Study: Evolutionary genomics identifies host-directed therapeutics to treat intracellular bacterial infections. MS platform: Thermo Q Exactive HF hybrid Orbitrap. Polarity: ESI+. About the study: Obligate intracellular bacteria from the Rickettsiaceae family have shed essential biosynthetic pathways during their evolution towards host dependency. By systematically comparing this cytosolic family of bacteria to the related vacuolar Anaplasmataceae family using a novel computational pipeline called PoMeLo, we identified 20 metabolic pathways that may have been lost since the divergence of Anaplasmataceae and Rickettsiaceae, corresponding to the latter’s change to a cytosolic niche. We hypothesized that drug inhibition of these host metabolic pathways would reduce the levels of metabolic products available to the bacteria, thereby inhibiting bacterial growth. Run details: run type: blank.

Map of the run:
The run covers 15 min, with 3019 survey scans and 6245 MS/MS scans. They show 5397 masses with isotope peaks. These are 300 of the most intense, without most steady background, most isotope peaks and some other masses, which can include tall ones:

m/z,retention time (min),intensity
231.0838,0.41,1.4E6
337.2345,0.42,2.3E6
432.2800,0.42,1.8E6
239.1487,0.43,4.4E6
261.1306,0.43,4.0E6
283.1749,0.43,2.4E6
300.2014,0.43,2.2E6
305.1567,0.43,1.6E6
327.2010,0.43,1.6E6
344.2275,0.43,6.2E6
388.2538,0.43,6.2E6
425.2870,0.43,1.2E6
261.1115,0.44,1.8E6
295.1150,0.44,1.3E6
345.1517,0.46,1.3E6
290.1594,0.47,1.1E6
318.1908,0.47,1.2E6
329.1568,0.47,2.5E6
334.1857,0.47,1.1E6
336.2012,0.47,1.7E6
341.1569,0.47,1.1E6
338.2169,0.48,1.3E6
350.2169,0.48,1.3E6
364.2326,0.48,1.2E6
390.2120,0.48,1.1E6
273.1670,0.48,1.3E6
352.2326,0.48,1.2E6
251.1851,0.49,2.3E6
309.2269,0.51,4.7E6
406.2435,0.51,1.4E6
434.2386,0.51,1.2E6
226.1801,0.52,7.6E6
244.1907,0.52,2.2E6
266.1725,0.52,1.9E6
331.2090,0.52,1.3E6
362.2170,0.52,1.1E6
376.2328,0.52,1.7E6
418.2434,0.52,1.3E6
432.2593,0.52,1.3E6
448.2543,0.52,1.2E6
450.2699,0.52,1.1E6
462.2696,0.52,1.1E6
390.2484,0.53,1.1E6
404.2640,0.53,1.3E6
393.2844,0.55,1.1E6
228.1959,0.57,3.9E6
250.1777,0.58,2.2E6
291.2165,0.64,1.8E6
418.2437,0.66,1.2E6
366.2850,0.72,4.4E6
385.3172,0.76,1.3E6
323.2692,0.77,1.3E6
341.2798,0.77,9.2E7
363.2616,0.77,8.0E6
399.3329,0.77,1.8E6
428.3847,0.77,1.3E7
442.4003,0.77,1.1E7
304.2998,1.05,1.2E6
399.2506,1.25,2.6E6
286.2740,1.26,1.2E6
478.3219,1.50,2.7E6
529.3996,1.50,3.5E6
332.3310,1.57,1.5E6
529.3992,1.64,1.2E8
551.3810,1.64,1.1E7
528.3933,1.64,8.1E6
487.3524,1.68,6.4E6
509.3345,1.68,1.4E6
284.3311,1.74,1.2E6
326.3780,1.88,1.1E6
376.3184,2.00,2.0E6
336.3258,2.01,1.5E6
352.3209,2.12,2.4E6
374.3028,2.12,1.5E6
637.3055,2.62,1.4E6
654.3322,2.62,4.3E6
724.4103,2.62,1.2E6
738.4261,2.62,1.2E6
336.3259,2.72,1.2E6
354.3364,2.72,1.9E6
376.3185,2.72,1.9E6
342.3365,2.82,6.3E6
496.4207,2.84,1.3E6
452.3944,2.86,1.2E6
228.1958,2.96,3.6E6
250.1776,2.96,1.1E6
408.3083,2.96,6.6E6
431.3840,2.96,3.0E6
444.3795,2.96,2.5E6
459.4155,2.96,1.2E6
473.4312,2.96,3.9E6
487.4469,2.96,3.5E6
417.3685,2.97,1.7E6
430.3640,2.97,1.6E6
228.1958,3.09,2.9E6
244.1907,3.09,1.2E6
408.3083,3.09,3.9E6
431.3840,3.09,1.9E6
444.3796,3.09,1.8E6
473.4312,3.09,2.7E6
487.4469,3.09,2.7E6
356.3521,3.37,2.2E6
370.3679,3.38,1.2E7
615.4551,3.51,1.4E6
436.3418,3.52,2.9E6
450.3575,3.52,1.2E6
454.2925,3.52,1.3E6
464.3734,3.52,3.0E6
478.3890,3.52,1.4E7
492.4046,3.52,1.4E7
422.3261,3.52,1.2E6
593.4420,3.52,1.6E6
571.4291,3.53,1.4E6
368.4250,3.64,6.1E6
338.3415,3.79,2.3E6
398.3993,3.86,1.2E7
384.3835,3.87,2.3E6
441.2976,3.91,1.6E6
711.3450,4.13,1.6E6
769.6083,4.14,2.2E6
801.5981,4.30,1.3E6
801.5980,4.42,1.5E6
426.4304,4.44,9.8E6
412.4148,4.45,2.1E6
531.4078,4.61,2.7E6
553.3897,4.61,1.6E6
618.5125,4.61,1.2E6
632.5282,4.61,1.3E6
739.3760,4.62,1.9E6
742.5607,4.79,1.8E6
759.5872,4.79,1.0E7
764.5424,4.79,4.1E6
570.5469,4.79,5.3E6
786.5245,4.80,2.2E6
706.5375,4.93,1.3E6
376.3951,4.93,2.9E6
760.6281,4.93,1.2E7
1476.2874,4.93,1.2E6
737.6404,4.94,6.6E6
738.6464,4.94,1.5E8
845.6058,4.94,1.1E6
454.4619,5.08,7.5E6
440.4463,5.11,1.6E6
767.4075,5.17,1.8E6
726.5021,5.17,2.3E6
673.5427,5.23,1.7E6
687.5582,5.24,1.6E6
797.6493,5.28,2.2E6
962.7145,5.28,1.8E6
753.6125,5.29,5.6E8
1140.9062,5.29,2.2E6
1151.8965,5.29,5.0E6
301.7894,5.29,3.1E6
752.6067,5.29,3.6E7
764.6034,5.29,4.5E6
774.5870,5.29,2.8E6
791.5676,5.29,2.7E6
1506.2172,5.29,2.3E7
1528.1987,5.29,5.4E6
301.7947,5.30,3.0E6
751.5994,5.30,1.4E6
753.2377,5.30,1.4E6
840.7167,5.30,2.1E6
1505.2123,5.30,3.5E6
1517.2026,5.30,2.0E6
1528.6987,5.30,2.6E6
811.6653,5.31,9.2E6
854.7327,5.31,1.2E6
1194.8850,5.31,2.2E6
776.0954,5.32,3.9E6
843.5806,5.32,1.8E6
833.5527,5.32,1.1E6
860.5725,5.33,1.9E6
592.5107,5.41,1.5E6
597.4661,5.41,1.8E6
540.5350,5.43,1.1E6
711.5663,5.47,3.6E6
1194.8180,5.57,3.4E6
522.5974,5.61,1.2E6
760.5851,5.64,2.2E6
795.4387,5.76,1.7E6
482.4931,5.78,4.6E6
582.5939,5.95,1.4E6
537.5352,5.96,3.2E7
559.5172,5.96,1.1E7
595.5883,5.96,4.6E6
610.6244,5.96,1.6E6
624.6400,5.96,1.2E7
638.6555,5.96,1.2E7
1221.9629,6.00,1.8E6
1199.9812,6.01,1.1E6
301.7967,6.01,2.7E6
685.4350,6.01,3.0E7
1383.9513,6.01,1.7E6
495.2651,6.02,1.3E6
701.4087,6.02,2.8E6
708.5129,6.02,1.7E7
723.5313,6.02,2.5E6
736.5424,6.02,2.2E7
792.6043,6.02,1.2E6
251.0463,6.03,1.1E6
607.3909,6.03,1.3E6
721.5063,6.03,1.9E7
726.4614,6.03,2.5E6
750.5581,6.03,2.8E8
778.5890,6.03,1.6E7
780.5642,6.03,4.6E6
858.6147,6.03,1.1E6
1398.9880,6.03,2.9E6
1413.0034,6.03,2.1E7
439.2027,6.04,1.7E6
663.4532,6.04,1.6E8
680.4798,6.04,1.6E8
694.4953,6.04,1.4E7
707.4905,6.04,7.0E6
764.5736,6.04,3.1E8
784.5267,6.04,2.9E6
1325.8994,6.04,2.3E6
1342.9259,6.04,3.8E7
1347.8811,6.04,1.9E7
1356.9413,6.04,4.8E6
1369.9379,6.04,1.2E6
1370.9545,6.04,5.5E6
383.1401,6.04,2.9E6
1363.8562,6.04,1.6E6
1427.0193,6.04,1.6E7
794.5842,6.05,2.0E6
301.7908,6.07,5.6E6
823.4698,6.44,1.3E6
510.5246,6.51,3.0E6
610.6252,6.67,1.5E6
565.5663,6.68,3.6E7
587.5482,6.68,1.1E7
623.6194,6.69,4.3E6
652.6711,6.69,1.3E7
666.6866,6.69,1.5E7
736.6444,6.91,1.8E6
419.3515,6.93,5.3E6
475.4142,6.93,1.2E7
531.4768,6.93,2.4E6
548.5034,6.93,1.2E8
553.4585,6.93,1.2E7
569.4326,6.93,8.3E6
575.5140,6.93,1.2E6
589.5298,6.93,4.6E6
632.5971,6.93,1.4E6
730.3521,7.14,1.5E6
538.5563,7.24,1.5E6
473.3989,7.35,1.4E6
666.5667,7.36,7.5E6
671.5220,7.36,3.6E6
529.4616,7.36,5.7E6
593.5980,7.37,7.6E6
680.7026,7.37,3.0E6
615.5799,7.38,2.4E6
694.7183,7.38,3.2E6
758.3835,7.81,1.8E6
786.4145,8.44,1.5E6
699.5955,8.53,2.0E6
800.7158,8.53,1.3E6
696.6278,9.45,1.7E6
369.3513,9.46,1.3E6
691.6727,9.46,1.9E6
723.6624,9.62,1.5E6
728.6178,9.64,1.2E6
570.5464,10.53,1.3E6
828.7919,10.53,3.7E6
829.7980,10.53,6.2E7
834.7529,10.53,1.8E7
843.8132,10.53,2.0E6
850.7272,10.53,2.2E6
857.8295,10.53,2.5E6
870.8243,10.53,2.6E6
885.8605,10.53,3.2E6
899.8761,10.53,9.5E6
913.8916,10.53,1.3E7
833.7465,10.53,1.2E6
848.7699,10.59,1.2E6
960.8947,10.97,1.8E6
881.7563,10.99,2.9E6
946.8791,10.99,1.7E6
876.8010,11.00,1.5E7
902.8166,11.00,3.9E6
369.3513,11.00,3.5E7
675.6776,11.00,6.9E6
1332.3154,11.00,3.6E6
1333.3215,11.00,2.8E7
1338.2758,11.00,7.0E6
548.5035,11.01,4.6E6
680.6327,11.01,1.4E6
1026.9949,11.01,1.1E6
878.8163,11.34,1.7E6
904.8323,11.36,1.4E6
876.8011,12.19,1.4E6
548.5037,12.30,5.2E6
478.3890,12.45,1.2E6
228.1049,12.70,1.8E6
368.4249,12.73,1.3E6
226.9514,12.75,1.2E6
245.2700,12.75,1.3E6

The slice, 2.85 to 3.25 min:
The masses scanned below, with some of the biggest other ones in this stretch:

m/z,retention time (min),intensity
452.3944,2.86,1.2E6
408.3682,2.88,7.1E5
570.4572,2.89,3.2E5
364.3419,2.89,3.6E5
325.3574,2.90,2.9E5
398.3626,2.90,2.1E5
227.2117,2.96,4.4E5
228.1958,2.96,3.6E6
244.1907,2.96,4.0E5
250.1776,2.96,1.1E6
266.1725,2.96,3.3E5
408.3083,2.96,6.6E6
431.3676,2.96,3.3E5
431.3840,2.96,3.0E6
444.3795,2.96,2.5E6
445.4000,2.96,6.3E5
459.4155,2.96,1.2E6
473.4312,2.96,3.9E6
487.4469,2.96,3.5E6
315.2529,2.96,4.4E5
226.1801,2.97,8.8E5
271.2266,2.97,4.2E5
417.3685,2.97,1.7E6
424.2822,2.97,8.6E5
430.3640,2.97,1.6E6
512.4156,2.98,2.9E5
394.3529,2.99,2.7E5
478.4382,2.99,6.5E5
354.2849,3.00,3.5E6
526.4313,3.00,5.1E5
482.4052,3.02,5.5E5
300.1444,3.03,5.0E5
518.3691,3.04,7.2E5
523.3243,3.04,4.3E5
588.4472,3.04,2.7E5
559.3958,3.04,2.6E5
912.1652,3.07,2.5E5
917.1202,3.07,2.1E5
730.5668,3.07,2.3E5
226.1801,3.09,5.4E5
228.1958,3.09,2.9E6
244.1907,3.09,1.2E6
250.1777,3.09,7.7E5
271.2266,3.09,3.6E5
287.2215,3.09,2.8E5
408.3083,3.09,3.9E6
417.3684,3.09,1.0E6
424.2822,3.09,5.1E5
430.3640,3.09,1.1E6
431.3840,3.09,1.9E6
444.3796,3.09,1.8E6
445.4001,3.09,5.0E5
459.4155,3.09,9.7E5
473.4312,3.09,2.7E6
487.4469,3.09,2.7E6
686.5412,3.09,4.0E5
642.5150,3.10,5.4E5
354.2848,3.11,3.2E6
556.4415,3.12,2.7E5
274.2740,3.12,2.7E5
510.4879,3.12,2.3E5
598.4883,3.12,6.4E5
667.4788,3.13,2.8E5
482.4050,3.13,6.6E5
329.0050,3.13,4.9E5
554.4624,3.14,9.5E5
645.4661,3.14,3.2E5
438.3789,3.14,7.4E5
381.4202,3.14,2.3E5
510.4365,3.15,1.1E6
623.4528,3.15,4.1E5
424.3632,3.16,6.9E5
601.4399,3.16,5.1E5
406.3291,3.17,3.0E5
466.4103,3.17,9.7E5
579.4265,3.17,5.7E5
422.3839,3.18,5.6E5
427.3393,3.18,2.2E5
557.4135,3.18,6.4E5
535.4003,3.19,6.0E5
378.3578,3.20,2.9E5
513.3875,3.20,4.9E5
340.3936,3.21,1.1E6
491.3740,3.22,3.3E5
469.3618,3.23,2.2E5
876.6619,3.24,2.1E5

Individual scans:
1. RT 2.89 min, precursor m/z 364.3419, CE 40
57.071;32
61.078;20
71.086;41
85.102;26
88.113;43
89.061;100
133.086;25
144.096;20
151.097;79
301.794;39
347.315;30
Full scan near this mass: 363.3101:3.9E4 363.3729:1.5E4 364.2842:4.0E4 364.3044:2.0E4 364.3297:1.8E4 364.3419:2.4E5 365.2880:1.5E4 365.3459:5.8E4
Composition C20H46NO4+; not identified further. Estimated probability 0.91. Class: Organooxygen compounds.
Annotated peaks: 57.071 C4H9+ | 71.086 C5H11+ | 85.102 C6H13+ | 151.097 C6H15O4+

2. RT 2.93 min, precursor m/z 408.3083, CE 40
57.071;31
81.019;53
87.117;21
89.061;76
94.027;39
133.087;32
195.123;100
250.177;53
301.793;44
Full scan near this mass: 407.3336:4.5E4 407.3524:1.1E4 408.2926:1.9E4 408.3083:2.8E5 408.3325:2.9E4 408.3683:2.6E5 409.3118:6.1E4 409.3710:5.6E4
Composition C22H43NNaO4+; not identified further. This ion alone may not settle the call. Estimated probability 0.92.
Annotated peaks: 57.071 C4H9+ | 87.117 C6H15+ | 94.027 C3H5NNaO+

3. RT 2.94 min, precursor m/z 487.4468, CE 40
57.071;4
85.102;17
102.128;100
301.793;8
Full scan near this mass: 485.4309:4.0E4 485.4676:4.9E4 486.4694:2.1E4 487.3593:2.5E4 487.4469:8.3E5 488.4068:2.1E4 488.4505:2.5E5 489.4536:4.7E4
Candidate ion formulas, none certain: C28H59N2O4+ 0.85. Under C28H59N2O4+: assigned product ions: 102.128 C6H16N+, 85.102 C6H13+, 57.071 C4H9+. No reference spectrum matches.

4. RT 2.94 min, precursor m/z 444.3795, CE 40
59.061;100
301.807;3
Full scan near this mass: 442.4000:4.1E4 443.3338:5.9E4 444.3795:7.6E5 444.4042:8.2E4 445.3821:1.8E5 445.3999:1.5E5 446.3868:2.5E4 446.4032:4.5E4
Small ions: 59.061 C2H7N2+. Candidate ion formulas, none certain: C24H50N3O4+ 0.43. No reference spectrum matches.

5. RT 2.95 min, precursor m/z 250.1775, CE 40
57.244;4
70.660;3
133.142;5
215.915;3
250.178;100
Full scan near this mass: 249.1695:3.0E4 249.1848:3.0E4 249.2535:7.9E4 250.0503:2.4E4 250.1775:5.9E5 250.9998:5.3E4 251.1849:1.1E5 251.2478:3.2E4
Composition C13H25NNaO2+; not identified further. This ion alone may not settle the call.

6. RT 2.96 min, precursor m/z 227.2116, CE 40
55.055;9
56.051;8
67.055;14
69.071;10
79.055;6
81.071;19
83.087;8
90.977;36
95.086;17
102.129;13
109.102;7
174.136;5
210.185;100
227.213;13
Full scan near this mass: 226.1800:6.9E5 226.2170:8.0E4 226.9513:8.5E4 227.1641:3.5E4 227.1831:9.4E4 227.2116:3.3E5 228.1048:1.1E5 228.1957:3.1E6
C13H27N2O+; most likely C13H26N2O as [M+H]+. No structure assigned.

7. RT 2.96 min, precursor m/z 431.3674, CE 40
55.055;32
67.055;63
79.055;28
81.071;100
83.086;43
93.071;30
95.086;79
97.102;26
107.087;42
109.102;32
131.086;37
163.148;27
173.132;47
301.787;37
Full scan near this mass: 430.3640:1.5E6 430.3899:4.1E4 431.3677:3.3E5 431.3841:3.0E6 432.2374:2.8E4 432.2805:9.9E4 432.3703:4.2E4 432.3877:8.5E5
Small ions: 131.086 C10H11+, 109.102 C8H13+, 107.087 C8H11+, 97.102 C7H13+, 95.086 C7H11+, 93.071 C7H9+, 83.086 C6H11+, 81.071 C6H9+, 79.055 C6H7+, 67.055 C5H7+. Formula: undetermined. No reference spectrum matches. The spectrum may be mixed.

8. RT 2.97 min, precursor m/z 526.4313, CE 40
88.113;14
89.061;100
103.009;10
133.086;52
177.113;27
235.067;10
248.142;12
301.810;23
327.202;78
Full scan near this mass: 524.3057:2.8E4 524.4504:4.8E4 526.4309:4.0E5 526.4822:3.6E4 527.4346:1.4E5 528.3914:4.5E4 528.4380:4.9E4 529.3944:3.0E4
C27H60NO8+; most likely C27H56O8 as [M+NH4]+. No structure assigned. Estimated probability 0.95. Class: Organooxygen compounds.
Structure candidates for C27H56O8 [M+NH4]+, most likely first: CCCCCCCCCCCCCOCCOCCOCCOCCOCCOCCOCCO 0.19 | CCCCCCCCCCCC(C)OCCOCCOCCOCCOCCOCCOCCO (in silico) 0.10 | not listed 0.71

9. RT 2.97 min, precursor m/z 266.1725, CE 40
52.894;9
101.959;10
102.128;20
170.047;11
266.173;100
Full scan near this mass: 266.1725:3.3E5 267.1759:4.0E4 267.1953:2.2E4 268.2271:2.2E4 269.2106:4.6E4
Composition C13H25NNaO3+; not identified further. This ion alone may not settle the call.

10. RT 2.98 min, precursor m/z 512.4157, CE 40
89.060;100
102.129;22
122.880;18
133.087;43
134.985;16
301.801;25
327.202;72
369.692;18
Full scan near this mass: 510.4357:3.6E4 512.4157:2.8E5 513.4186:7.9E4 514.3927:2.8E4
Composition C26H58NO8+; not identified further. Estimated probability 0.99. Class: Organooxygen compounds.
Annotated peaks: 89.060 C4H9O2+ | 133.087 C6H13O3+ | 327.202 C14H31O8+

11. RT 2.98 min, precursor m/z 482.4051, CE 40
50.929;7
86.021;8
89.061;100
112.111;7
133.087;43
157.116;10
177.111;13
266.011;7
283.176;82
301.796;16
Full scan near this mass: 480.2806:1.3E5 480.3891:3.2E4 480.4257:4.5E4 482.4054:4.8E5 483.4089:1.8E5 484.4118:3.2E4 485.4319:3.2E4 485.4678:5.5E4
C25H56NO7+; most likely C25H52O7 as [M+NH4]+. No structure assigned. Estimated probability 0.91. Class: Organooxygen compounds.
Structure candidates for C25H52O7 [M+NH4]+, most likely first: CCCCCCCCCCCCCOCCOCCOCCOCCOCCOCCO 0.28 | CCCCCCCCCCCC(C)OCCOCCOCCOCCOCCOCCO (in silico) 0.06 | not listed 0.66
Annotated peaks: 283.176 C12H27O7+

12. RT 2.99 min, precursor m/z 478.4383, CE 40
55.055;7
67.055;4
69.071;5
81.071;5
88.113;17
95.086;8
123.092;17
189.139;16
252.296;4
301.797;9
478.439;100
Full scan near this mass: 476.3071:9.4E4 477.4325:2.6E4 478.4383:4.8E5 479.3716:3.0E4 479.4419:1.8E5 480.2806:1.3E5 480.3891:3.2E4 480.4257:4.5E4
Small ions: 123.092 C7H11N2+, 95.086 C7H11+, 88.113 C5H14N+, 81.071 C6H9+, 69.071 C5H9+, 67.055 C5H7+, 55.055 C4H7+. Candidate ion formulas, none certain: C29H56N3O2+ 0.09. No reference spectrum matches.

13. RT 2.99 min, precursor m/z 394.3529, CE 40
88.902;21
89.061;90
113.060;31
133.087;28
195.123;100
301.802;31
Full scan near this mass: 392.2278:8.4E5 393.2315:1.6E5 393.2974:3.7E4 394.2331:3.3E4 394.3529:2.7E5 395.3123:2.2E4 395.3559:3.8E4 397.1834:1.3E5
C21H48NO5+; most likely C21H44O5 as [M+NH4]+. No structure assigned. Estimated probability 0.93. Class: Organooxygen compounds.
Structure candidates for C21H44O5 [M+NH4]+, most likely first: 2-[2-[2-(2-tridecoxyethoxy)ethoxy]ethoxy]ethanol, CCCCCCCCCCCCCOCCOCCOCCOCCO 0.09 | 2-[2-[2-(2-tridecan-7-yloxyethoxy)ethoxy]ethoxy]ethanol, CCCCCCC(CCCCCC)OCCOCCOCCOCCO 0.06 | CCCCCCCCCCCC(C)OCCOCCOCCOCCO (in silico) 0.04 | not listed 0.81
Annotated peaks: 113.060 C6H9O2+ | 195.123 C8H19O5+

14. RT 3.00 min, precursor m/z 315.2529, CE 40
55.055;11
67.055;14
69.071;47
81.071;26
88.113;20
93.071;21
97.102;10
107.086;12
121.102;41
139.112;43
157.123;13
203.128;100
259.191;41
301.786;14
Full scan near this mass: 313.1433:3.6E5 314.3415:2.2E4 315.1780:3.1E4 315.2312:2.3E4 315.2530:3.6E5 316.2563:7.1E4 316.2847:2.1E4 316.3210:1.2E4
C18H34O4, seen as [M+H]+. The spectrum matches Dibutyl sebacate, CCCCOC(=O)CCCCCCCCC(=O)OCCCC (MSI level 2). Stereochemistry is not determined. (Lipids and lipid-like molecules / Fatty Acyls).
Annotated peaks: 55.055 C4H7+ | 67.055 C5H7+ | 69.071 C5H9+ | 81.071 C6H9+ | 93.071 C7H9+ | 97.102 C7H13+ | 107.086 C8H11+ | 121.102 C9H13+ | 139.112 C9H15O+ | 157.123 C9H17O2+ | 203.128 C10H19O4+ | 259.191 C14H27O4+ (C4H8 lost)

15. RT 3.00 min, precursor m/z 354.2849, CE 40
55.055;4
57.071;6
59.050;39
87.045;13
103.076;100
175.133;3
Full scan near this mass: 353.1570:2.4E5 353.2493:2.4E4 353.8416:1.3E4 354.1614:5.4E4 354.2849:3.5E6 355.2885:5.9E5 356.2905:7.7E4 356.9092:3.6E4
C17H40NO6+; most likely C17H36O6 as [M+NH4]+. No structure assigned. Estimated probability 0.95. Class: Organooxygen compounds.
Structure candidates for C17H36O6 [M+NH4]+, most likely first: CCCCOCCOCCOCOCCOCCOCCCC 0.38 | not listed 0.62
Annotated peaks: 57.071 C4H9+ | 59.050 C3H7O+ | 87.045 C4H7O2+ | 103.076 C5H11O2+

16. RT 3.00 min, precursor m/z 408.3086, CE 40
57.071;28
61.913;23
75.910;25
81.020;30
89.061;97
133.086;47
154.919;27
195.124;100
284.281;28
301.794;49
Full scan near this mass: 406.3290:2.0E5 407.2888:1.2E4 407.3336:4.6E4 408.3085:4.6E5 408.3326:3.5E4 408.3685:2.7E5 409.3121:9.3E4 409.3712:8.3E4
Composition C22H43NNaO4+; not identified further. This ion alone may not settle the call. Estimated probability 0.93.
Annotated peaks: 57.071 C4H9+

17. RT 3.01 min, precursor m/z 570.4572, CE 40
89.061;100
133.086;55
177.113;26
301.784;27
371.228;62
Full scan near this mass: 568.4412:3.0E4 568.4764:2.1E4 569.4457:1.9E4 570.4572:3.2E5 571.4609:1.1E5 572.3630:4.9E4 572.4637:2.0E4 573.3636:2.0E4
C29H64NO9+; most likely C29H60O9 as [M+NH4]+. No structure assigned. Estimated probability 0.94. Class: Organooxygen compounds.
Structure candidates for C29H60O9 [M+NH4]+, most likely first: CCCCCCCCCCCC(C)OCCOCCOCCOCCOCCOCCOCCOCCO 0.26 | CCCCCCCCCCCCCOCCOCCOCCOCCOCCOCCOCCOCCO 0.14 | CCCCCCCCCCC(CC)OCCOCCOCCOCCOCCOCCOCCOCCO (in silico) 0.04 | CCCCCCC(CCCCCC)OCCOCCOCCOCCOCCOCCOCCOCCO (in silico) 0.03 | not listed 0.53
Annotated peaks: 89.061 C4H9O2+ | 133.086 C6H13O3+ | 177.113 C8H17O4+

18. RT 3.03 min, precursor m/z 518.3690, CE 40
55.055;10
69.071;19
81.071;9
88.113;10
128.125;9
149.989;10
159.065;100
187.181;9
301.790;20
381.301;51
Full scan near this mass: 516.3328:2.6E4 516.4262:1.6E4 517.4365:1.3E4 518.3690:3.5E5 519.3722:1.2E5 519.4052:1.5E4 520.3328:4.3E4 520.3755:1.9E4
C27H52NO8+; most likely C27H48O8 as [M+NH4]+. No structure assigned. Estimated probability 0.93.
Structure candidates for C27H48O8 [M+NH4]+, most likely first: 2,3-diacetyloxypropyl 12-acetyloxyoctadecanoate, CCCCCCC(CCCCCCCCCCC(=O)OCC(COC(C)=O)OC(C)=O)OC(C)=O 0.45 | 1,3-diacetyloxypropan-2-yl 12-acetyloxyoctadecanoate, CCCCCCC(CCCCCCCCCCC(=O)OC(COC(C)=O)COC(C)=O)OC(C)=O 0.07 | CCCCCCCC(CCCCCCCCCC(=O)OCC(COC(C)=O)OC(C)=O)OC(C)=O 0.06 | 2,3-diacetyloxypropyl 9-acetyloxyoctadecanoate, CCCCCCCCCC(CCCCCCCC(=O)OCC(COC(C)=O)OC(C)=O)OC(C)=O 0.04 | 1,3-diacetyloxypropan-2-yl 10-acetyloxyoctadecanoate, CCCCCCCCC(CCCCCCCCC(=O)OC(COC(C)=O)COC(C)=O)OC(C)=O 0.03 | not listed 0.35
Annotated peaks: 55.055 C4H7+ | 69.071 C5H9+ | 159.065 C7H11O4+ | 381.301 C23H41O4+

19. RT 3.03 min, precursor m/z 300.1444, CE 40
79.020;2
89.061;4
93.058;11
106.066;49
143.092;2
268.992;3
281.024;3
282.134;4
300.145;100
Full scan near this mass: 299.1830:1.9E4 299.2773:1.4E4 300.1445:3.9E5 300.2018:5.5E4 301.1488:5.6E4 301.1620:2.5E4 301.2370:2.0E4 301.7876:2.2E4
Best formula C14H21NO6 as [M+H]+; not identified further.
Annotated peaks: 89.061 C4H9O2+ | 93.058 C6H7N+• | 106.066 C7H8N+ | 282.134 C14H20NO5+ (H2O lost) | 300.145 C14H22NO6+ precursor

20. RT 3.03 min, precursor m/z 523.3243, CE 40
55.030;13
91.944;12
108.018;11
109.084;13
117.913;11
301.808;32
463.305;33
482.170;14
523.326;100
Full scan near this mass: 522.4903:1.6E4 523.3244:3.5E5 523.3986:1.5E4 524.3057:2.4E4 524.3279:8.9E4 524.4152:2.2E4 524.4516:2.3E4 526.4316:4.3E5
Elutes with scan 18, and the two masses fit one molecule, C27H48O8, as [M+NH4]+ there and [M+Na]+ here. That would make the ion C27H48NaO8+.

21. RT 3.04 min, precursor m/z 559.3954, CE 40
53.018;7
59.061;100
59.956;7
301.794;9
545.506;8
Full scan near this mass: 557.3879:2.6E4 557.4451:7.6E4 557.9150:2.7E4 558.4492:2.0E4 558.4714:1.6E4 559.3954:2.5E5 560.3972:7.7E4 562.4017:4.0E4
Tentative composition C29H55N2O8+. This ion alone may not settle the call. Estimated probability 0.87.
Annotated peaks: 59.061 C2H7N2+

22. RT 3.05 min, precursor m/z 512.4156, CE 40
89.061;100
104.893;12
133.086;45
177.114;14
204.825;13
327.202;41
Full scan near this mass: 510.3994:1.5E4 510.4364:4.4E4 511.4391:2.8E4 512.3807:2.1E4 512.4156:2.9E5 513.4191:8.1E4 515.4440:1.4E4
C26H58NO8+; most likely C26H54O8 as [M+NH4]+. No structure assigned. Estimated probability 0.95. Class: Organooxygen compounds.
Annotated peaks: 89.061 C4H9O2+ | 133.086 C6H13O3+ | 177.114 C8H17O4+ | 327.202 C14H31O8+

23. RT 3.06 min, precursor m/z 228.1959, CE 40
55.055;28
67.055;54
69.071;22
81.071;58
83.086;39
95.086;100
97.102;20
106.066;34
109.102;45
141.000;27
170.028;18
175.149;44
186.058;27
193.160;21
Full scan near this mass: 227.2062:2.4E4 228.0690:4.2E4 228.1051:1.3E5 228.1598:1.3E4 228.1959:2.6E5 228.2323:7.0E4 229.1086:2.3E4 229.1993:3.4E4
Composition C13H26NO2+; not identified further. Estimated probability 1.00.
Annotated peaks: 55.055 C4H7+ | 67.055 C5H7+ | 69.071 C5H9+ | 81.071 C6H9+ | 83.086 C6H11+ | 95.086 C7H11+ | 97.102 C7H13+ | 109.102 C8H13+ | 175.149 C13H19+ (2 H2O + NH3 lost) | 193.160 C13H21O+ (H2O + NH3 lost)

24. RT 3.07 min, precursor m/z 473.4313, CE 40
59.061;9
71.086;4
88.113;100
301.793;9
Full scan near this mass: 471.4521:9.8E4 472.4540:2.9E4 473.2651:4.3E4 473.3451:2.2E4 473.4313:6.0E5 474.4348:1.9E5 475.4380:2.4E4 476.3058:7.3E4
Candidate ion formulas, none certain: C27H57N2O4+ 0.65. Under C27H57N2O4+: assigned ions: 88.113 C5H14N+, 59.061 C2H7N2+. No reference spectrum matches.

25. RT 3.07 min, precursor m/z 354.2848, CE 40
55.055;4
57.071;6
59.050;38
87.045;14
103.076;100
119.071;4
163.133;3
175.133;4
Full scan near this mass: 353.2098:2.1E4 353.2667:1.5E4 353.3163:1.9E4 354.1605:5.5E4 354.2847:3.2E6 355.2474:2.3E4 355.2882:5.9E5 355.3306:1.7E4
C17H40NO6+; most likely C17H36O6 as [M+NH4]+. No structure assigned. Estimated probability 0.95. Class: Organooxygen compounds.
Structure candidates for C17H36O6 [M+NH4]+, most likely first: CCCCOCCOCCOCOCCOCCOCCCC 0.38 | not listed 0.62
Annotated peaks: 57.071 C4H9+ | 59.050 C3H7O+ | 87.045 C4H7O2+ | 103.076 C5H11O2+

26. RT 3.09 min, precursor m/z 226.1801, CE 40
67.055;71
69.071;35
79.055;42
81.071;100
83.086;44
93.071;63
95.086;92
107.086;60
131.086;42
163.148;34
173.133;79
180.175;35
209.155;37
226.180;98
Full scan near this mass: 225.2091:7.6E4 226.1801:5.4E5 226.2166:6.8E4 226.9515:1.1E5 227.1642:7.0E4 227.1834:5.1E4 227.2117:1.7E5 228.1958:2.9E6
Composition C13H24NO2+; not identified further. Estimated probability 1.00.
Annotated peaks: 67.055 C5H7+ | 69.071 C5H9+ | 79.055 C6H7+ | 81.071 C6H9+ | 83.086 C6H11+ | 93.071 C7H9+ | 95.086 C7H11+ | 107.086 C8H11+ | 131.086 C10H11+ | 163.148 C12H19+ (CH5NO2 lost) | 173.133 C13H17+ (2 H2O + NH3 lost) | 180.175 C12H22N+ (CH2O2 lost) | 209.155 C13H21O2+ (NH3 lost) | 226.180 C13H24NO2+ precursor

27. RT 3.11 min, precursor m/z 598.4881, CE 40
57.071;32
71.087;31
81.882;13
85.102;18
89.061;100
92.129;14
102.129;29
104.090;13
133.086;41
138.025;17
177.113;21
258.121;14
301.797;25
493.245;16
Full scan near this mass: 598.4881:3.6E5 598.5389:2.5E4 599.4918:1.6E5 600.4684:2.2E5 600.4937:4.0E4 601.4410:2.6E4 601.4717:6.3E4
Composition C31H68NO9+; not identified further. Estimated probability 1.00. Class: Organooxygen compounds.
Annotated peaks: 57.071 C4H9+ | 71.087 C5H11+ | 85.102 C6H13+

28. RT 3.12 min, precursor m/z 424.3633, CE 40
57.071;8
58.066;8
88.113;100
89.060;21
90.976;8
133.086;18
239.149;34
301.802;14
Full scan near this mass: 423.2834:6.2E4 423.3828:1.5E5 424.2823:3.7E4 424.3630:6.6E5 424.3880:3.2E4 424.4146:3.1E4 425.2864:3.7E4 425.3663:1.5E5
Composition C22H50NO6+; not identified further. Estimated probability 0.99. Class: Organooxygen compounds.
Annotated peaks: 57.071 C4H9+

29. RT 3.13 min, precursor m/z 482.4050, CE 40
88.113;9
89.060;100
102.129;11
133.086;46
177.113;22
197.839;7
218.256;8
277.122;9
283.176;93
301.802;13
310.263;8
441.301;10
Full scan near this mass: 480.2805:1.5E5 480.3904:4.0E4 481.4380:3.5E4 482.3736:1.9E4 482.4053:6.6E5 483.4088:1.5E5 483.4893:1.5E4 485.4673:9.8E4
C25H56NO7+; most likely C25H52O7 as [M+NH4]+. No structure assigned. Estimated probability 0.92. Class: Organooxygen compounds.
Structure candidates for C25H52O7 [M+NH4]+, most likely first: CCCCCCCCCCCCCOCCOCCOCCOCCOCCOCCO 0.28 | CCCCCCCCCCCC(C)OCCOCCOCCOCCOCCOCCO (in silico) 0.06 | not listed 0.66
Annotated peaks: 283.176 C12H27O7+

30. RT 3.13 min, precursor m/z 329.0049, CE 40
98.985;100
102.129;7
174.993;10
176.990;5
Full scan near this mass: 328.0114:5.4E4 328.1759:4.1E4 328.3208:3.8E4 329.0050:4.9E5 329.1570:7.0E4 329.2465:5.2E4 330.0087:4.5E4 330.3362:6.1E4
Tentative composition C9H19Cl3O4P+. What was isolated is the M+2 isotope of that ion.

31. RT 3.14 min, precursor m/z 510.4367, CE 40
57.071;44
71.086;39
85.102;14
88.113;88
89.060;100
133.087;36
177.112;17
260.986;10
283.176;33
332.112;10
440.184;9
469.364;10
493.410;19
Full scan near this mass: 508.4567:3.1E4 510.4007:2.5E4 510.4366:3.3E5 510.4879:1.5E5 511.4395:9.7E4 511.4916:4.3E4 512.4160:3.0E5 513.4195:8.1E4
Composition C27H60NO7+; not identified further. Estimated probability 0.99. Class: Organooxygen compounds.
Annotated peaks: 57.071 C4H9+ | 71.086 C5H11+ | 85.102 C6H13+ | 283.176 C12H27O7+

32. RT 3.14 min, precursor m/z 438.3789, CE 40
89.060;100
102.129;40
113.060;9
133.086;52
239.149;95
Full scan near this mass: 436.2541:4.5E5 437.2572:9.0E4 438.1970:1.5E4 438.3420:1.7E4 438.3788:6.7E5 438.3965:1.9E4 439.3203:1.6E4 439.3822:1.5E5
Tentative composition C23H52NO6+. Estimated probability 0.75. Class: Organooxygen compounds.
Annotated peaks: 113.060 C6H9O2+

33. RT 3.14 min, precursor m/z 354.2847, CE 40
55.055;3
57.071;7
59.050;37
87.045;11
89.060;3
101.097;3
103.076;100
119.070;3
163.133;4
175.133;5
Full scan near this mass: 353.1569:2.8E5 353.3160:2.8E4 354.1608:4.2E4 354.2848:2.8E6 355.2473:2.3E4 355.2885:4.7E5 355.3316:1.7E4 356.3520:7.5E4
C17H40NO6+; most likely C17H36O6 as [M+NH4]+. No structure assigned. Estimated probability 0.95. Class: Organooxygen compounds.
Structure candidates for C17H36O6 [M+NH4]+, most likely first: CCCCOCCOCCOCOCCOCCOCCCC 0.38 | not listed 0.62
Annotated peaks: 57.071 C4H9+ | 59.050 C3H7O+ | 87.045 C4H7O2+ | 103.076 C5H11O2+ | 175.133 C9H19O3+

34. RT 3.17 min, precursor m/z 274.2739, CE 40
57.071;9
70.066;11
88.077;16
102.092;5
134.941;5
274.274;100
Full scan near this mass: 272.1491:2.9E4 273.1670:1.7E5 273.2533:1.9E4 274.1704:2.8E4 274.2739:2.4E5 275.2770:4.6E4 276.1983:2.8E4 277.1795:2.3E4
[M+H]+ of C16H35NO2; a weak lead is Lauryldiethanolamine, CCCCCCCCCCCCN(CCO)CCO or something close to it. Estimated probability 0.52. Class: Organonitrogen compounds.
Annotated peaks: 57.071 C4H9+ | 70.066 C4H8N+ | 88.077 C4H10NO+ | 102.092 C5H12NO+ | 274.274 C16H36NO2+ precursor

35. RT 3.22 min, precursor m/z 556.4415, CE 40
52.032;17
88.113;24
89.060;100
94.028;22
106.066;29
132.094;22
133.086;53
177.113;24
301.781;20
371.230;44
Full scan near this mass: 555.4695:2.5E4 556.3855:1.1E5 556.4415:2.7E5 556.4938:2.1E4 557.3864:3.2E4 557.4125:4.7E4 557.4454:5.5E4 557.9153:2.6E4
Composition C28H62NO9+; not identified further. Estimated probability 1.00. Class: Organooxygen compounds.
Annotated peaks: 89.060 C4H9O2+ | 132.094 C10H12+• | 133.086 C6H13O3+ | 177.113 C8H17O4+ | 371.230 C16H35O9+

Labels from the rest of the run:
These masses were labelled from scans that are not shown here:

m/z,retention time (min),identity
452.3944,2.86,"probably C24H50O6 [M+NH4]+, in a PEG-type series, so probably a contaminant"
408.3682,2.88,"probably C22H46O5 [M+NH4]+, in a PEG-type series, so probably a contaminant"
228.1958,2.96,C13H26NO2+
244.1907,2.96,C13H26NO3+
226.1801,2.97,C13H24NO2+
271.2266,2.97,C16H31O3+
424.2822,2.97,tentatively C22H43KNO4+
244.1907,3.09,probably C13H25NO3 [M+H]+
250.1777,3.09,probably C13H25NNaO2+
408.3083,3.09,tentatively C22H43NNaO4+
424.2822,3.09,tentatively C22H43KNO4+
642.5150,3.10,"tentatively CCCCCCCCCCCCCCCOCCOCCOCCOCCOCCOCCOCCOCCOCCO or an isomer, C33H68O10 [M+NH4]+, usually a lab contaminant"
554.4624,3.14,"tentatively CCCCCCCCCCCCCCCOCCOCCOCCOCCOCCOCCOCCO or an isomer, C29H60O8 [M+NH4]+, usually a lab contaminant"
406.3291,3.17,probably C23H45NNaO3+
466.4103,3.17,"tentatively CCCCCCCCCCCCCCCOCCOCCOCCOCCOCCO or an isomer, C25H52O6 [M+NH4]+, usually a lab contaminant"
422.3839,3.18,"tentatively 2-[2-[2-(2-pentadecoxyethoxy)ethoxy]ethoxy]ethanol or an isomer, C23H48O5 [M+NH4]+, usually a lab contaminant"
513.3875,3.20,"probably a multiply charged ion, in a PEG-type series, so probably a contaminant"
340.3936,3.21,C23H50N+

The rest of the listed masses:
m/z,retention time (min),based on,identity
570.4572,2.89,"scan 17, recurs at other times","probably C29H60O9 [M+NH4]+ (perhaps background, or a peak's tail)"
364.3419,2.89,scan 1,"C20H46NO4+, in a PEG-type series, so probably a contaminant"
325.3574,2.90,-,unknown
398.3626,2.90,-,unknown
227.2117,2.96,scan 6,probably C13H26N2O [M+H]+
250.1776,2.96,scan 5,probably C13H25NNaO2+
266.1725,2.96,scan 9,probably C13H25NNaO3+
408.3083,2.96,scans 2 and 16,probably C22H43NNaO4+
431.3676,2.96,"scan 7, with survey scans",probably an isotope peak of 430.3640
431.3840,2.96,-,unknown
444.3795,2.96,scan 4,unknown
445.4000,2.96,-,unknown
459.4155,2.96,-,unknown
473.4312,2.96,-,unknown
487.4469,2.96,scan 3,unknown
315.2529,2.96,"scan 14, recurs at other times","putatively Dibutyl sebacate, C18H34O4 [M+H]+, usually a lab contaminant (perhaps background, or a peak's tail)"
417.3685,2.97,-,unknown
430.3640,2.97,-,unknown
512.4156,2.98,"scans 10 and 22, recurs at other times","probably C26H54O8 [M+NH4]+ (perhaps background, or a peak's tail)"
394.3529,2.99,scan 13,probably C21H44O5 [M+NH4]+
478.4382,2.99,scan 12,unknown
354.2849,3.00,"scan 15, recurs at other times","probably C17H36O6 [M+NH4]+ (perhaps background, or a peak's tail)"
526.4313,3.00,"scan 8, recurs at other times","probably C27H56O8 [M+NH4]+ (perhaps background, or a peak's tail)"
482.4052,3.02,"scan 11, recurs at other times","probably C25H52O7 [M+NH4]+ (perhaps background, or a peak's tail)"
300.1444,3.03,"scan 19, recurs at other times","probably C14H21NO6 [M+H]+ (perhaps background, or a peak's tail)"
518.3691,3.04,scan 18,probably C27H48O8 [M+NH4]+
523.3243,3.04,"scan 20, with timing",probably [M+Na]+ of the molecule that gives 518.3691 (C27H48O8)
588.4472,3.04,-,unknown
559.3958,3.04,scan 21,tentatively C29H55N2O8+
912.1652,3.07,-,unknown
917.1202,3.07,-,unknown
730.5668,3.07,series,"likely a PEG-type polymer or detergent, one of a series with steps of C2H4O"
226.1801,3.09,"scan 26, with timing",probably [M+H-H2O]+ of the molecule that gives 244.1907 (C13H25NO3)
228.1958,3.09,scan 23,C13H26NO2+
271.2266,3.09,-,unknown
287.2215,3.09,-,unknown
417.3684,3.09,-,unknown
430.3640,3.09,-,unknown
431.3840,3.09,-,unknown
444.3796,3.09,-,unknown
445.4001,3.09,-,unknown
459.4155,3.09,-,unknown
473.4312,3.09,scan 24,unknown
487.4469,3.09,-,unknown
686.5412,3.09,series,"likely a PEG-type polymer or detergent, one of a series with steps of C2H4O"
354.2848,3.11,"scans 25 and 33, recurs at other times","probably C17H36O6 [M+NH4]+ (perhaps background, or a peak's tail)"
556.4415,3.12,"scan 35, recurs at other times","C28H62NO9+ (perhaps background, or a peak's tail)"
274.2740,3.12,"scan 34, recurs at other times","tentatively Lauryldiethanolamine or an isomer, C16H35NO2 [M+H]+, usually a lab contaminant (perhaps background, or a peak's tail)"
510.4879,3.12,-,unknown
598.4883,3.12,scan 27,"C31H68NO9+, in a PEG-type series, so probably a contaminant"
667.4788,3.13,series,"likely a PEG-type polymer or detergent, one of a series with steps of C2H4O"
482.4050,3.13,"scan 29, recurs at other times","probably C25H52O7 [M+NH4]+ (perhaps background, or a peak's tail)"
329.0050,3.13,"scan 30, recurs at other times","perhaps an isotope peak of C9H19Cl3O4P+ (perhaps background, or a peak's tail)"
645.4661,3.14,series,"likely a PEG-type polymer or detergent, one of a series with steps of C2H4O"
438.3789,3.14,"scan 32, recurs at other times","tentatively C23H52NO6+ (perhaps background, or a peak's tail)"
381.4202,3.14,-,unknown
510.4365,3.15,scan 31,"C27H60NO7+, in a PEG-type series, so probably a contaminant"
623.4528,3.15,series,"likely a PEG-type polymer or detergent, one of a series with steps of C2H4O"
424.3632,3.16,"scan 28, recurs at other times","C22H50NO6+ (perhaps background, or a peak's tail)"
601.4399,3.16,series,"likely a PEG-type polymer or detergent, one of a series with steps of C2H4O"
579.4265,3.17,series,"likely a PEG-type polymer or detergent, one of a series with steps of C2H4O"
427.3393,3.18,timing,"probably [M+Na]+ of the molecule that gives 422.3839 (C23H48O5), usually a lab contaminant"
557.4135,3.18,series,"likely a PEG-type polymer or detergent, one of a series with steps of C2H4O"
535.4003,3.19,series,"likely a PEG-type polymer or detergent, one of a series with steps of C2H4O"
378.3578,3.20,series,"likely a PEG-type polymer or detergent, one of a series with steps of C2H4O"
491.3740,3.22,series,"likely a PEG-type polymer or detergent, one of a series with steps of C2H4O"
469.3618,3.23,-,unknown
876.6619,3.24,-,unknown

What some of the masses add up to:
- At 3.04 min, 2 masses probably come from one molecule, C27H48O8: 518.3691 [M+NH4]+ and 523.3243 [M+Na]+.
- At 3.09 min, 2 masses probably come from one molecule, C13H25NO3: 244.1907 [M+H]+ and 226.1801 [M+H-H2O]+.
- At 3.18 min, 2 masses probably come from one molecule, tentatively 2-[2-[2-(2-pentadecoxyethoxy)ethoxy]ethoxy]ethanol or an isomer (C23H48O5), usually a lab contaminant: 422.3839 [M+NH4]+ and 427.3393 [M+Na]+.